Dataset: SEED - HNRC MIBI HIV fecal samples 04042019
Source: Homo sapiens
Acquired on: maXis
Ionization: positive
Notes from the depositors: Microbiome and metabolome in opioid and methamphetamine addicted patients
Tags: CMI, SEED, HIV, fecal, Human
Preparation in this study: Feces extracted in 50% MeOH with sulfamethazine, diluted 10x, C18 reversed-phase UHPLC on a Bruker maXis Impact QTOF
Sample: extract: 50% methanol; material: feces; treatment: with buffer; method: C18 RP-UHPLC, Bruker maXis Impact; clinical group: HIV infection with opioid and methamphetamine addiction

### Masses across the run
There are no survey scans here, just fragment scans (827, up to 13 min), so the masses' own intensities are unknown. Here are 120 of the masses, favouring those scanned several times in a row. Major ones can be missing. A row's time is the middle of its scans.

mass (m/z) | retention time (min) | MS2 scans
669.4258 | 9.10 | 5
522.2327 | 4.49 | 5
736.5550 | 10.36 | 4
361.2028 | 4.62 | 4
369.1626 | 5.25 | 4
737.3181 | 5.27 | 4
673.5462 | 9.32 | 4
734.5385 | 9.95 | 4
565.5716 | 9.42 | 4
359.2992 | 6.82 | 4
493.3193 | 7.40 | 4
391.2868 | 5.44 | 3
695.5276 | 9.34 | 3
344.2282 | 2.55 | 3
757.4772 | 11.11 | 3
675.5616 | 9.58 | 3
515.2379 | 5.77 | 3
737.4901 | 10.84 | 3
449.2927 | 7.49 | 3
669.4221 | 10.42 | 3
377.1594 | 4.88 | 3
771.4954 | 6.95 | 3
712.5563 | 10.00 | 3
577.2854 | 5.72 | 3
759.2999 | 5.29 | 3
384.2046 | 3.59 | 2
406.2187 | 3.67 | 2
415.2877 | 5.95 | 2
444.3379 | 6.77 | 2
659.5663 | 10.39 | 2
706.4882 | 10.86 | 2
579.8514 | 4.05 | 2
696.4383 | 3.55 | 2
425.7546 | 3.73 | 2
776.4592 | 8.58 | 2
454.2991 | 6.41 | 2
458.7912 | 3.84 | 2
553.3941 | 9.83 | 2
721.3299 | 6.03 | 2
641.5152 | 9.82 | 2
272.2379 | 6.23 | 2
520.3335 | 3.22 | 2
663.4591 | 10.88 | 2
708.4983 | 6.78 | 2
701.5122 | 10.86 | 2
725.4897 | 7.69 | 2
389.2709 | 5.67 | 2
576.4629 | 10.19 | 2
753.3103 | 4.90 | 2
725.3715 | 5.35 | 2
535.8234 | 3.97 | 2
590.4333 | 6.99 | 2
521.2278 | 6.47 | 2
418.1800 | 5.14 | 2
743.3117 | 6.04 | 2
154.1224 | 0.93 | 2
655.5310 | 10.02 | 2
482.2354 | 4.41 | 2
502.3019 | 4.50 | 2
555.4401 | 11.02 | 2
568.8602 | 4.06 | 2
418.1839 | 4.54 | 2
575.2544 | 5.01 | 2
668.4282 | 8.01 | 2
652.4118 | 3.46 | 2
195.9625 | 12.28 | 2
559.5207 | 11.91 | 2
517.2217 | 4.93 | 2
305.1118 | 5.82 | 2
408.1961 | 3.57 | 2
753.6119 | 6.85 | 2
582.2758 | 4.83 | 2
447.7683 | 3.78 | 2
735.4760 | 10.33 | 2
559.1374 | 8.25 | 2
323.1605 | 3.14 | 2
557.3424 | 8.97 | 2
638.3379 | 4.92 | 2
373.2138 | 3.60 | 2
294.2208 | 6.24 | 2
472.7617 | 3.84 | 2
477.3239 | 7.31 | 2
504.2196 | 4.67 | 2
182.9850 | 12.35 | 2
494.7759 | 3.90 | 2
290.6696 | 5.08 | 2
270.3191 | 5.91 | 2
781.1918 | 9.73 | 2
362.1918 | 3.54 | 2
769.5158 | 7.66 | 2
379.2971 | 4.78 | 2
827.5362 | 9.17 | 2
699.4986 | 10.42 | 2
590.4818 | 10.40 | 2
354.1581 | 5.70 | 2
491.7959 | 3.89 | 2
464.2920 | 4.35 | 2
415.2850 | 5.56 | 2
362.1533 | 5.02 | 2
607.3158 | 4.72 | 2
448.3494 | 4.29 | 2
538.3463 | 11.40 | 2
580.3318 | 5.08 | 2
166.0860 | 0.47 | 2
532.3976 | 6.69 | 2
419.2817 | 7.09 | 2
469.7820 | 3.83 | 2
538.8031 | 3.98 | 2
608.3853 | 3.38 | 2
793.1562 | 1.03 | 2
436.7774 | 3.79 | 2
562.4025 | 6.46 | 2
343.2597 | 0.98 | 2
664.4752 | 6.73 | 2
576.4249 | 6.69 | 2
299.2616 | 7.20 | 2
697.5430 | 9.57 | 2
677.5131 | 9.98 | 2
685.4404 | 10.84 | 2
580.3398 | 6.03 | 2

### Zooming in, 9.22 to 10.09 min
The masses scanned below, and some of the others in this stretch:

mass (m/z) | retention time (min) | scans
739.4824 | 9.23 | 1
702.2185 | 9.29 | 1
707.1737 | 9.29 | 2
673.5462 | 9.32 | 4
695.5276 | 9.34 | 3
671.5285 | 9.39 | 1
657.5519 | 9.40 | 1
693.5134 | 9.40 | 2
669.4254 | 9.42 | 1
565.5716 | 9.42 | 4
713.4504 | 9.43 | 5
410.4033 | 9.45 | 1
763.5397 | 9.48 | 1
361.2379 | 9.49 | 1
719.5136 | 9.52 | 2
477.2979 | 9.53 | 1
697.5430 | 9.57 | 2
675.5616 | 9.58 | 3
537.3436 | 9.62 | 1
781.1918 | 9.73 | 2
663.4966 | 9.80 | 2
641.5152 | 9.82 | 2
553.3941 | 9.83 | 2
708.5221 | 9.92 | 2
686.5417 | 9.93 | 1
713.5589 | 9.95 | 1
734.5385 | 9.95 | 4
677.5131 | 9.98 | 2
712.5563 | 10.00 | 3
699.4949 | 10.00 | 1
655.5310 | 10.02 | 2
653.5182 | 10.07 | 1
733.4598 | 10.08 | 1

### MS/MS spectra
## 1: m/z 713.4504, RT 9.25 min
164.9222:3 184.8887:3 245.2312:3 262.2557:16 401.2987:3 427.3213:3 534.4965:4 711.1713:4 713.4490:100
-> Ion formula probably C36H66NaO12+. Another ion of the same compound would help confirm this.

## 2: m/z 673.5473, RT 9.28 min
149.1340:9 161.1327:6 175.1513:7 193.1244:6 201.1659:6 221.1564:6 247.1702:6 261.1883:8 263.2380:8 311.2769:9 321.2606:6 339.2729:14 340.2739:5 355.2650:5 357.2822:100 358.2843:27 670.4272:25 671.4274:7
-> The ion is C42H73O6+. This scan alone may not settle the call.

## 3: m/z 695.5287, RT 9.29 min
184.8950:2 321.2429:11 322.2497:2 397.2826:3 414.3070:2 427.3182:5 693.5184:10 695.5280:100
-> Ion formula probably C42H72NaO6+. This scan alone may not settle the call.

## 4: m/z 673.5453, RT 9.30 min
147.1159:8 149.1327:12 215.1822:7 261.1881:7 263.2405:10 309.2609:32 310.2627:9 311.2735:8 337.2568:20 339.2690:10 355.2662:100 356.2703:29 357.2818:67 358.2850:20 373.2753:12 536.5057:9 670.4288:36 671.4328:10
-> [M+H]+ of C42H72O6; probably CCCCCCCCC=CCCCCCCCC(=O)OC1CCC2(C)C(C1)CC(O)C1C2CC(O)C2(C)C(C(C)CCC(=O)O)CCC12 or a near isomer. Likely class: Steroids and steroid derivatives. This scan alone may not settle the call.
Annotated peaks: 373.2753 C24H37O3+ | 357.2818 C24H37O2+ | 355.2662 C24H35O2+ | 339.2690 C24H35O+ | 337.2568 C17H37O6+ | 311.2735 C23H35+ | 149.1327 C11H17+ | 147.1159 C11H15+

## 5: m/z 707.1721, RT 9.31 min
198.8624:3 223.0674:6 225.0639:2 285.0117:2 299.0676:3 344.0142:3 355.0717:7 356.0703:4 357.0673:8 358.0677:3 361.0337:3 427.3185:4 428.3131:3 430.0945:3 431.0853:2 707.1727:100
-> Likely siloxane background ion. This scan alone may not settle the call.

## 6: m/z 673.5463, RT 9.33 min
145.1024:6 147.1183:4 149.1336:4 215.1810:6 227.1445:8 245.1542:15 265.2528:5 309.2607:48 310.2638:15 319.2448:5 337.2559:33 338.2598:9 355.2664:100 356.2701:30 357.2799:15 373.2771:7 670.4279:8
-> The ion is C42H73O6+. This scan alone may not settle the call.

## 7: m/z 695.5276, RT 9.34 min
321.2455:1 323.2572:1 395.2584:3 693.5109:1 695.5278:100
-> Comes out with scan 4, and the two masses fit one molecule, C42H72O6, as [M+H]+ there and [M+Na]+ here. That would make the ion C42H72NaO6+.
Annotated peaks: 695.5278 precursor | 395.2584 C24H36NaO3+

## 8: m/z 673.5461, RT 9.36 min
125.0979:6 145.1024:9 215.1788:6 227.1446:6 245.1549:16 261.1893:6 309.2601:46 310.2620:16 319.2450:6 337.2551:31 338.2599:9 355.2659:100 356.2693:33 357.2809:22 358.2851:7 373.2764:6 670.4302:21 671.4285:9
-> Tentatively CCCCCCCCC=CCCCCCCCC(=O)OC1CCC2(C)C(C1)CC(O)C1C2CC(O)C2(C)C(C(C)CCC(=O)O)CCC12 or a related isomer (C42H72O6, [M+H]+). This scan alone may not settle the call.
Annotated peaks: 373.2764 C24H37O3+ | 357.2809 C24H37O2+ | 355.2659 C24H35O2+ | 319.2450 C17H35O5+ | 309.2601 C23H33+ | 245.1549 C16H21O2+ | 227.1446 C16H19O+ | 215.1788 C16H23+ | 145.1024 C11H13+

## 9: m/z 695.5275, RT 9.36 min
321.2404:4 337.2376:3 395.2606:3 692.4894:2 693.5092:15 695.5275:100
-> Elutes with scan 4, and the two masses fit one molecule, C42H72O6, as [M+H]+ there and [M+Na]+ here. The ion is then C42H72NaO6+.

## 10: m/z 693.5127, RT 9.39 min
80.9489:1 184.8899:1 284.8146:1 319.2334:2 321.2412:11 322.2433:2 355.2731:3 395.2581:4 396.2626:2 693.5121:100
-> Ion formula probably C42H70NaO6+.

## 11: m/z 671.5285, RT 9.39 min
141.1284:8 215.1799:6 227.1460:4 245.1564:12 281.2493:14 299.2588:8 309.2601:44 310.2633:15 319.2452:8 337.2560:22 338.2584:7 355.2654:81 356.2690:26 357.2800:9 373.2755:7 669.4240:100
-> Likely formula C42H70O6 ([M+H]+, ion C42H71O6+). Likely class: Steroids and steroid derivatives. This scan alone may not settle the call.
Annotated peaks: 373.2755 C24H37O3+ | 357.2800 C24H37O2+ | 355.2654 C24H35O2+ | 337.2560 C17H37O6+ | 319.2452 C17H35O5+ | 309.2601 C23H33+ | 299.2588 C18H35O3+ | 281.2493 C18H33O2+ | 215.1799 C16H23+ | 141.1284 C9H17O+

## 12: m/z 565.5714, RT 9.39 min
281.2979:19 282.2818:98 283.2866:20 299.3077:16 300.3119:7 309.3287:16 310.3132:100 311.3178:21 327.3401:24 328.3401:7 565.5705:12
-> [M+H]+ of C36H72N2O2; probably N-[2-(hexadecanoylamino)ethyl]octadecanamide, CCCCCCCCCCCCCCCCCC(=O)NCCNC(=O)CCCCCCCCCCCCCCC or a near isomer.

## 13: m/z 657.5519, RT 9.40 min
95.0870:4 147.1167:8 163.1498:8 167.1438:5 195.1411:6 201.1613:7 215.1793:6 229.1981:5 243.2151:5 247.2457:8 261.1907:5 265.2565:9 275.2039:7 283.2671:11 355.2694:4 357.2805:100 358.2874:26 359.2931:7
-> Likely formula C42H72O5 ([M+H]+, ion C42H73O5+). This scan alone may not settle the call.
Annotated peaks: 357.2805 C24H37O2+ | 215.1793 C16H23+ | 167.1438 C11H19O+ | 147.1167 C11H15+ | 95.0870 C7H11+
Candidates for C42H72O5 [M+H]+, with the chance of each: 0.21 CCCCCCCCC=CCCCCCCCC(=O)OC1CCC2(C)C(CCC3C2CC(O)C2(C)C(C(C)CCC(=O)O)CCC32)C1 | 0.04 CCCCCCCCC=CCCCCCCCC(=O)OC1CCC2(C)C(C1)CC(O)C1C2CCC2(C)C(C(C)CCC(=O)O)CCC12 (in silico) | 0.75 something else

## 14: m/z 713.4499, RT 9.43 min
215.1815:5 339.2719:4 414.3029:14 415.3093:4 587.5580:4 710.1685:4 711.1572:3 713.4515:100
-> Ion formula probably C36H66NaO12+. Another ion of the same compound would help confirm this.

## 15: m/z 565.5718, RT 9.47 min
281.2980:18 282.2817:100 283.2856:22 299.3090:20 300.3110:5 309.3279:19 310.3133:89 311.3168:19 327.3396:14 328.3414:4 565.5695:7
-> The ion is C36H73N2O2+. This scan alone may not settle the call.

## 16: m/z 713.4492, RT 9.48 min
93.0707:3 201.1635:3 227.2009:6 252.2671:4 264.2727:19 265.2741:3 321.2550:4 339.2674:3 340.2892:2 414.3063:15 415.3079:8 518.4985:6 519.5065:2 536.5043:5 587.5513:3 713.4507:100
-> Ion formula probably C36H66NaO12+. Another ion of the same compound would help confirm this.

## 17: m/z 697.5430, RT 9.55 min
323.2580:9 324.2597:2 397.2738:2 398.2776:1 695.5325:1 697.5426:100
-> Likely formula C42H74O6 ([M+Na]+, ion C42H74NaO6+). Likely class: Steroids and steroid derivatives.
Annotated peaks: 697.5426 precursor | 397.2738 C24H38NaO3+
Candidates for C42H74O6 [M+Na]+, with the chance of each: 0.14 CCCCCCC(O)CCCCCCCCCCC(=O)OC1CCC2(C)C(CCC3C2CC(O)C2(C)C(C(C)CCC(=O)O)CCC32)C1 (in silico) | 0.04 CCCCCCC(O)CCCCCCCCCCC(=O)OC1CCC2(C)C(C1)CC(O)C1C2CCC2(C)C(C(C)CCC(=O)O)CCC12 (in silico) | 0.82 something else

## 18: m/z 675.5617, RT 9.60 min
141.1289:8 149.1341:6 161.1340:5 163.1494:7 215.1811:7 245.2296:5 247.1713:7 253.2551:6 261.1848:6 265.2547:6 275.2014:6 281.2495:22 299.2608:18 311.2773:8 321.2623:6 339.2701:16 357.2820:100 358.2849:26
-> Elutes with scan 17, and the two masses fit one molecule, C42H74O6, as [M+Na]+ there and [M+H]+ here. That would make the ion C42H75O6+.
Annotated peaks: 357.2820 C24H37O2+ | 339.2701 C24H35O+ | 321.2623 C17H37O5+ | 281.2495 C18H33O2+ | 275.2014 C18H27O2+ | 265.2547 C18H33O+ | 261.1848 C17H25O2+ | 247.1713 C16H23O2+ | 215.1811 C16H23+ | 163.1494 C12H19+

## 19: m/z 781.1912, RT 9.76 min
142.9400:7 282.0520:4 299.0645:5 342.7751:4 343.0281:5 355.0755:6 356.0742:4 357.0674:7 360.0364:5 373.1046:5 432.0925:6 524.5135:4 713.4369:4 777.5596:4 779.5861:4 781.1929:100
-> Likely siloxane background ion. This scan alone may not settle the call.

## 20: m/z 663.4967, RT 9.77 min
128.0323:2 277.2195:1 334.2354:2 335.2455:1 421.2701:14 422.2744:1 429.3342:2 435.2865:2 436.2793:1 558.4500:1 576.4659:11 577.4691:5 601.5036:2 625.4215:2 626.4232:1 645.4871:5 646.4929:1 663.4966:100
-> Tentatively Topostin D (D640), CCCCCCCCCCCCCC(CC(=O)NCC(=O)NC(CO)C(=O)O)OC(=O)CCCCCCCCCCCC(C)C or a related isomer (C36H68N2O7, [M+Na]+). Likely class: Carboxylic acids and derivatives.
Annotated peaks: 663.4966 precursor | 576.4659 C35H62NO5+ | 435.2865 C22H40N2NaO5+ | 421.2701 C21H38N2NaO5+ | 128.0323 C3H7NNaO3+

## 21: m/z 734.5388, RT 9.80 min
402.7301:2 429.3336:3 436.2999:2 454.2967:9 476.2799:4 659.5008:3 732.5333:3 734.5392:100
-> Likely formula C44H73NO6 ([M+Na]+, ion C44H73NNaO6+). Likely class: Steroids and steroid derivatives. This scan alone may not settle the call.
Annotated peaks: 659.5008 C42H68NaO4+ | 476.2799 C28H39NNaO4+ | 436.2999 C23H43NNaO5+
Candidates for C44H73NO6 [M+Na]+, with the chance of each: 0.39 CCCCCC=CCC=CCCCCCCCC(=O)OC1CCC2(C)C(CCC3C2CC(O)C2(C)C(C(C)CCC(=O)NCC(=O)O)CCC32)C1 | 0.05 CCCCCC=CCC=CCCCCCCCC(=O)OC1CCC2(C)C(C1)CC(O)C1C2CCC2(C)C(C(C)CCC(=O)NCC(=O)O)CCC12 (in silico) | 0.56 something else

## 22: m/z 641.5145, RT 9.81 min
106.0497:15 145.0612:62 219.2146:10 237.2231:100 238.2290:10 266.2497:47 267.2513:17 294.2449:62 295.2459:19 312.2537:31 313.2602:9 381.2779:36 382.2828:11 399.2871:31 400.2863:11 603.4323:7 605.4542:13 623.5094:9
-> Elutes with scan 20, and together they fit one molecule, C36H68N2O7, as [M+Na]+ there and [M+H]+ here. So this ion is probably C36H69N2O7+.
Annotated peaks: 399.2871 C21H39N2O5+ | 381.2779 C21H37N2O4+ | 312.2537 C18H34NO3+ | 294.2449 C18H32NO2+ | 266.2497 C17H32NO+ | 237.2231 C16H29O+ | 145.0612 C5H9N2O3+ | 106.0497 C3H8NO3+
Candidates for C36H68N2O7 [M+H]+, with the chance of each: 0.17 Topostin D (D640), CCCCCCCCCCCCCC(CC(=O)NCC(=O)NC(CO)C(=O)O)OC(=O)CCCCCCCCCCCC(C)C | 0.16 CC(C)CCCCCCCCCCCC(=O)OC(CCCCCCCCCCC(C)C)CC(=O)NCC(=O)NC(CO)C(=O)O | 0.10 NAGlySer 15:0/16:0, CCCCCCCCCCCCCCC(=O)OC(CCCCCCCC)CCCCCCC(=O)NCC(=O)NC(CO)C(=O)O | 0.57 something else

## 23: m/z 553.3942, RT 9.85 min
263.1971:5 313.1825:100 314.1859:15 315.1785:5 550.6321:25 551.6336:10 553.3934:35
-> Ion formula probably C30H58NaO5S+. This scan alone may not settle the call.
Annotated peaks: 553.3934 precursor | 263.1971 C15H28NaO2+
Candidates for C30H58O5S [M+Na]+, with the chance of each: 0.24 Didodecyl 3,3'-sulphinylbispropionate, CCCCCCCCCCCCOC(=O)CC[S+]([O-])CCC(=O)OCCCCCCCCCCCC | 0.76 something else

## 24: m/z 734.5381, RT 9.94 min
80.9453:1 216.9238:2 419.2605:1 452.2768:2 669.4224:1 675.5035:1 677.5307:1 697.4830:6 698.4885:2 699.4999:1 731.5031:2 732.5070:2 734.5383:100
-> Ion formula probably C44H73NNaO6+. This scan alone may not settle the call.

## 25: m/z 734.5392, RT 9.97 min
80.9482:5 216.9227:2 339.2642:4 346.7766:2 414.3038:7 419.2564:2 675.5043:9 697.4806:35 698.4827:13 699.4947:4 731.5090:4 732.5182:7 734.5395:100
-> Ion formula probably C44H73NNaO6+. This scan alone may not settle the call.

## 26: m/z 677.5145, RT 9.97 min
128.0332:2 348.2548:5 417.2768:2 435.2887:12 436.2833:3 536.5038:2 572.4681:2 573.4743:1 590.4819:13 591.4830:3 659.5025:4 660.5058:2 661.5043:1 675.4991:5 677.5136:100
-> Likely formula C37H70N2O7 ([M+Na]+, ion C37H70N2NaO7+). Likely class: Carboxylic acids and derivatives. This scan alone may not settle the call.
Annotated peaks: 677.5136 precursor | 659.5025 C37H68N2NaO6+ | 590.4819 C36H64NO5+ | 573.4743 C33H65O7+ | 348.2548 C21H34NO3+
Candidates for C37H70N2O7 [M+Na]+, with the chance of each: 0.39 CC(C)CCCCCCCCCCCC(=O)OC(CCCCCCCCCCCC(C)C)CC(=O)NCC(=O)NC(CO)C(=O)O | 0.06 NAGlySer 15:0/17:0, CCCCCCCCCCCCCCC(=O)OC(CCCCCCCC)CCCCCCCC(=O)NCC(=O)NC(CO)C(=O)O | 0.04 CCCC(C)CCCCCCCCCC(CC(=O)NCC(=O)NC(CO)C(=O)O)OC(=O)CCCCCCCCCCCC(C)C | 0.51 something else

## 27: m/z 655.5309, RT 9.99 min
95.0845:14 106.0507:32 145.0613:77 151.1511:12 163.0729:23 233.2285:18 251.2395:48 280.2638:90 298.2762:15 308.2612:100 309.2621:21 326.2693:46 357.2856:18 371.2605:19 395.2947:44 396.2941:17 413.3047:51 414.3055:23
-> Appears at about the same time as scan 26, and together they fit one molecule, C37H70N2O7, as [M+Na]+ there and [M+H]+ here. The ion is then C37H71N2O7+.
Annotated peaks: 396.2941 C19H42NO7+ | 326.2693 C19H36NO3+ | 308.2612 C19H34NO2+ | 298.2762 C18H36NO2+ | 280.2638 C18H34NO+ | 145.0613 C5H9N2O3+ | 106.0507 C3H8NO3+ | 95.0845 C7H11+

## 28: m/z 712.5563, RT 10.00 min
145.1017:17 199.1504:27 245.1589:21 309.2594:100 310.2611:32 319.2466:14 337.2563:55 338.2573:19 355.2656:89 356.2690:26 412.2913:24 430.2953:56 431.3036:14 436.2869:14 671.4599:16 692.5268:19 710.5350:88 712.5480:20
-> Elutes with scan 21, and together they fit one molecule, C44H73NO6, as [M+Na]+ there and [M+H]+ here. So this ion is probably C44H74NO6+.
Annotated peaks: 712.5480 precursor | 430.2953 C26H40NO4+ | 355.2656 C24H35O2+ | 337.2563 C17H37O6+ | 319.2466 C17H35O5+ | 309.2594 C23H33+ | 145.1017 C11H13+
Candidates for C44H73NO6 [M+H]+, with the chance of each: 0.13 CCCCCCCCC=CCCCCCCCC(=O)OC1CCC2(C)C(CCC3C2CC(=O)C2(C)C(C(C)CCC(=O)NCC(=O)O)CCC32)C1 (in silico) | 0.87 something else

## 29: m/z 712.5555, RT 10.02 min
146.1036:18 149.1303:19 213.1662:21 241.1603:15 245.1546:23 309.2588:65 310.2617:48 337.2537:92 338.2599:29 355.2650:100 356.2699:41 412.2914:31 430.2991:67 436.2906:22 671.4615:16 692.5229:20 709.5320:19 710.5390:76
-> This mass peaks at the same time as that of scan 21, and together they fit one molecule, C44H73NO6, as [M+Na]+ there and [M+H]+ here. So this ion is probably C44H74NO6+.

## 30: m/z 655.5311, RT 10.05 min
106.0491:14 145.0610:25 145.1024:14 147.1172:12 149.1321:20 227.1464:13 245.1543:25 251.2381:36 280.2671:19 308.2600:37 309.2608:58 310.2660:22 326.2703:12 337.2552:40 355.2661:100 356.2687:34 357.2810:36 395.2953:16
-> Elutes with scan 26, and the two masses fit one molecule, C37H70N2O7, as [M+Na]+ there and [M+H]+ here. From this scan alone: Likely formula C42H70O5 ([M+H]+, ion C42H71O5+). Likely class: Steroids and steroid derivatives.
Annotated peaks: 395.2953 C27H39O2+ | 357.2810 C24H37O2+ | 355.2661 C24H35O2+ | 337.2552 C24H33O+ | 251.2381 C17H31O+ | 245.1543 C16H21O2+ | 149.1321 C11H17+ | 147.1172 C11H15+ | 145.1024 C11H13+
Candidates for C42H70O5 [M+H]+, with the chance of each: 0.19 12-keto lithocholic acid-oleic acid, CCCCCCCCC=CCCCCCCCC(=O)OC1CCC2(C)C(CCC3C2CC(=O)C2(C)C(C(C)CCC(=O)O)CCC32)C1 (in silico) | 0.81 something else

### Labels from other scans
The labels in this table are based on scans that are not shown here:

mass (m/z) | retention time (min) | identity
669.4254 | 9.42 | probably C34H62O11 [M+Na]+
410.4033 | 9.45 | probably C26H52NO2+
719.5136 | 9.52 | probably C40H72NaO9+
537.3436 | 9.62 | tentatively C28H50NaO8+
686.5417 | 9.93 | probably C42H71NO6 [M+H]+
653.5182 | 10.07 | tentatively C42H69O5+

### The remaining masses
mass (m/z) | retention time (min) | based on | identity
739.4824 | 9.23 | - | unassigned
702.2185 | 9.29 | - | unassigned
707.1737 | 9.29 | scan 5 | probably a siloxane background ion
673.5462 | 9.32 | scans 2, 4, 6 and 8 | likely CCCCCCCCC=CCCCCCCCC(=O)OC1CCC2(C)C(C1)CC(O)C1C2CC(O)C2(C)C(C(C)CCC(=O)O)CCC12 or an isomer, C42H72O6 [M+H]+
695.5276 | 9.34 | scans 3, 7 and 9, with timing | probably [M+Na]+ of the molecule that gives 673.5462 (C42H72O6)
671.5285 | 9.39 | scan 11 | probably C42H70O6 [M+H]+
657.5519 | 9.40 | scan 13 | probably C42H72O5 [M+H]+
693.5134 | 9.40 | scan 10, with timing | probably [M+Na]+ of the molecule that gives 671.5285 (C42H70O6)
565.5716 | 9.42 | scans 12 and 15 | likely N-[2-(hexadecanoylamino)ethyl]octadecanamide or an isomer, C36H72N2O2 [M+H]+, usually a lab contaminant
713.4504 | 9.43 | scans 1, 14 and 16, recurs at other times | tentatively C36H66NaO12+ (perhaps background, or a peak's tail)
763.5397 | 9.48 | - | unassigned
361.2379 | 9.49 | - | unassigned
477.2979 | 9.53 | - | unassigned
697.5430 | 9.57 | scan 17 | probably C42H74O6 [M+Na]+
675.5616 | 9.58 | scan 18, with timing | probably [M+H]+ of the molecule that gives 697.5430 (C42H74O6)
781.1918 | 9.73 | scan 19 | probably a siloxane background ion
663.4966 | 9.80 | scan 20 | tentatively Topostin D (D640) or an isomer, C36H68N2O7 [M+Na]+
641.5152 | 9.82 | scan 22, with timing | probably [M+H]+ of the molecule that gives 663.4966 (tentatively Topostin D (D640) or an isomer)
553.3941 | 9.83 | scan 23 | tentatively C30H58NaO5S+
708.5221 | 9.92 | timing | probably [M+Na]+ of the molecule that gives 686.5417 (C42H71NO6)
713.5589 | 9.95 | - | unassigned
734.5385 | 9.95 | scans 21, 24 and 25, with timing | probably [M+Na]+ of the molecule that gives 712.5563 (C44H73NO6)
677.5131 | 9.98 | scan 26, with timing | probably [M+Na]+ of the molecule that gives 655.5310 (C37H70N2O7)
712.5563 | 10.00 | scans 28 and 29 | probably C44H73NO6 [M+H]+
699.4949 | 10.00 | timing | probably [M+2Na-H]+ of the molecule that gives 655.5310 (C37H70N2O7)
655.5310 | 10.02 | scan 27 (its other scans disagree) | probably C37H70N2O7 [M+H]+
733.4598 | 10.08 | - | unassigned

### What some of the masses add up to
- At 9.32 min, 2 masses probably come from one molecule, likely CCCCCCCCC=CCCCCCCCC(=O)OC1CCC2(C)C(C1)CC(O)C1C2CC(O)C2(C)C(C(C)CCC(=O)O)CCC12 or an isomer (C42H72O6): 673.5462 [M+H]+ and 695.5276 [M+Na]+.
- At 9.39 min, 2 masses probably come from one molecule, C42H70O6: 671.5285 [M+H]+ and 693.5134 [M+Na]+.
- At 9.57 min, 2 masses probably come from one molecule, C42H74O6: 697.5430 [M+Na]+ and 675.5616 [M+H]+.
- At 9.80 min, 2 masses probably come from one molecule, tentatively Topostin D (D640) or an isomer (C36H68N2O7): 663.4966 [M+Na]+ and 641.5152 [M+H]+.
- At 9.93 min, 2 masses probably come from one molecule, C42H71NO6: 686.5417 [M+H]+ and 708.5221 [M+Na]+.
- At 10.00 min, 2 masses probably come from one molecule, C44H73NO6: 712.5563 [M+H]+ and 734.5385 [M+Na]+.
- At 10.02 min, 3 masses probably come from one molecule, C37H70N2O7: 655.5310 [M+H]+, 677.5131 [M+Na]+ and 699.4949 [M+2Na-H]+.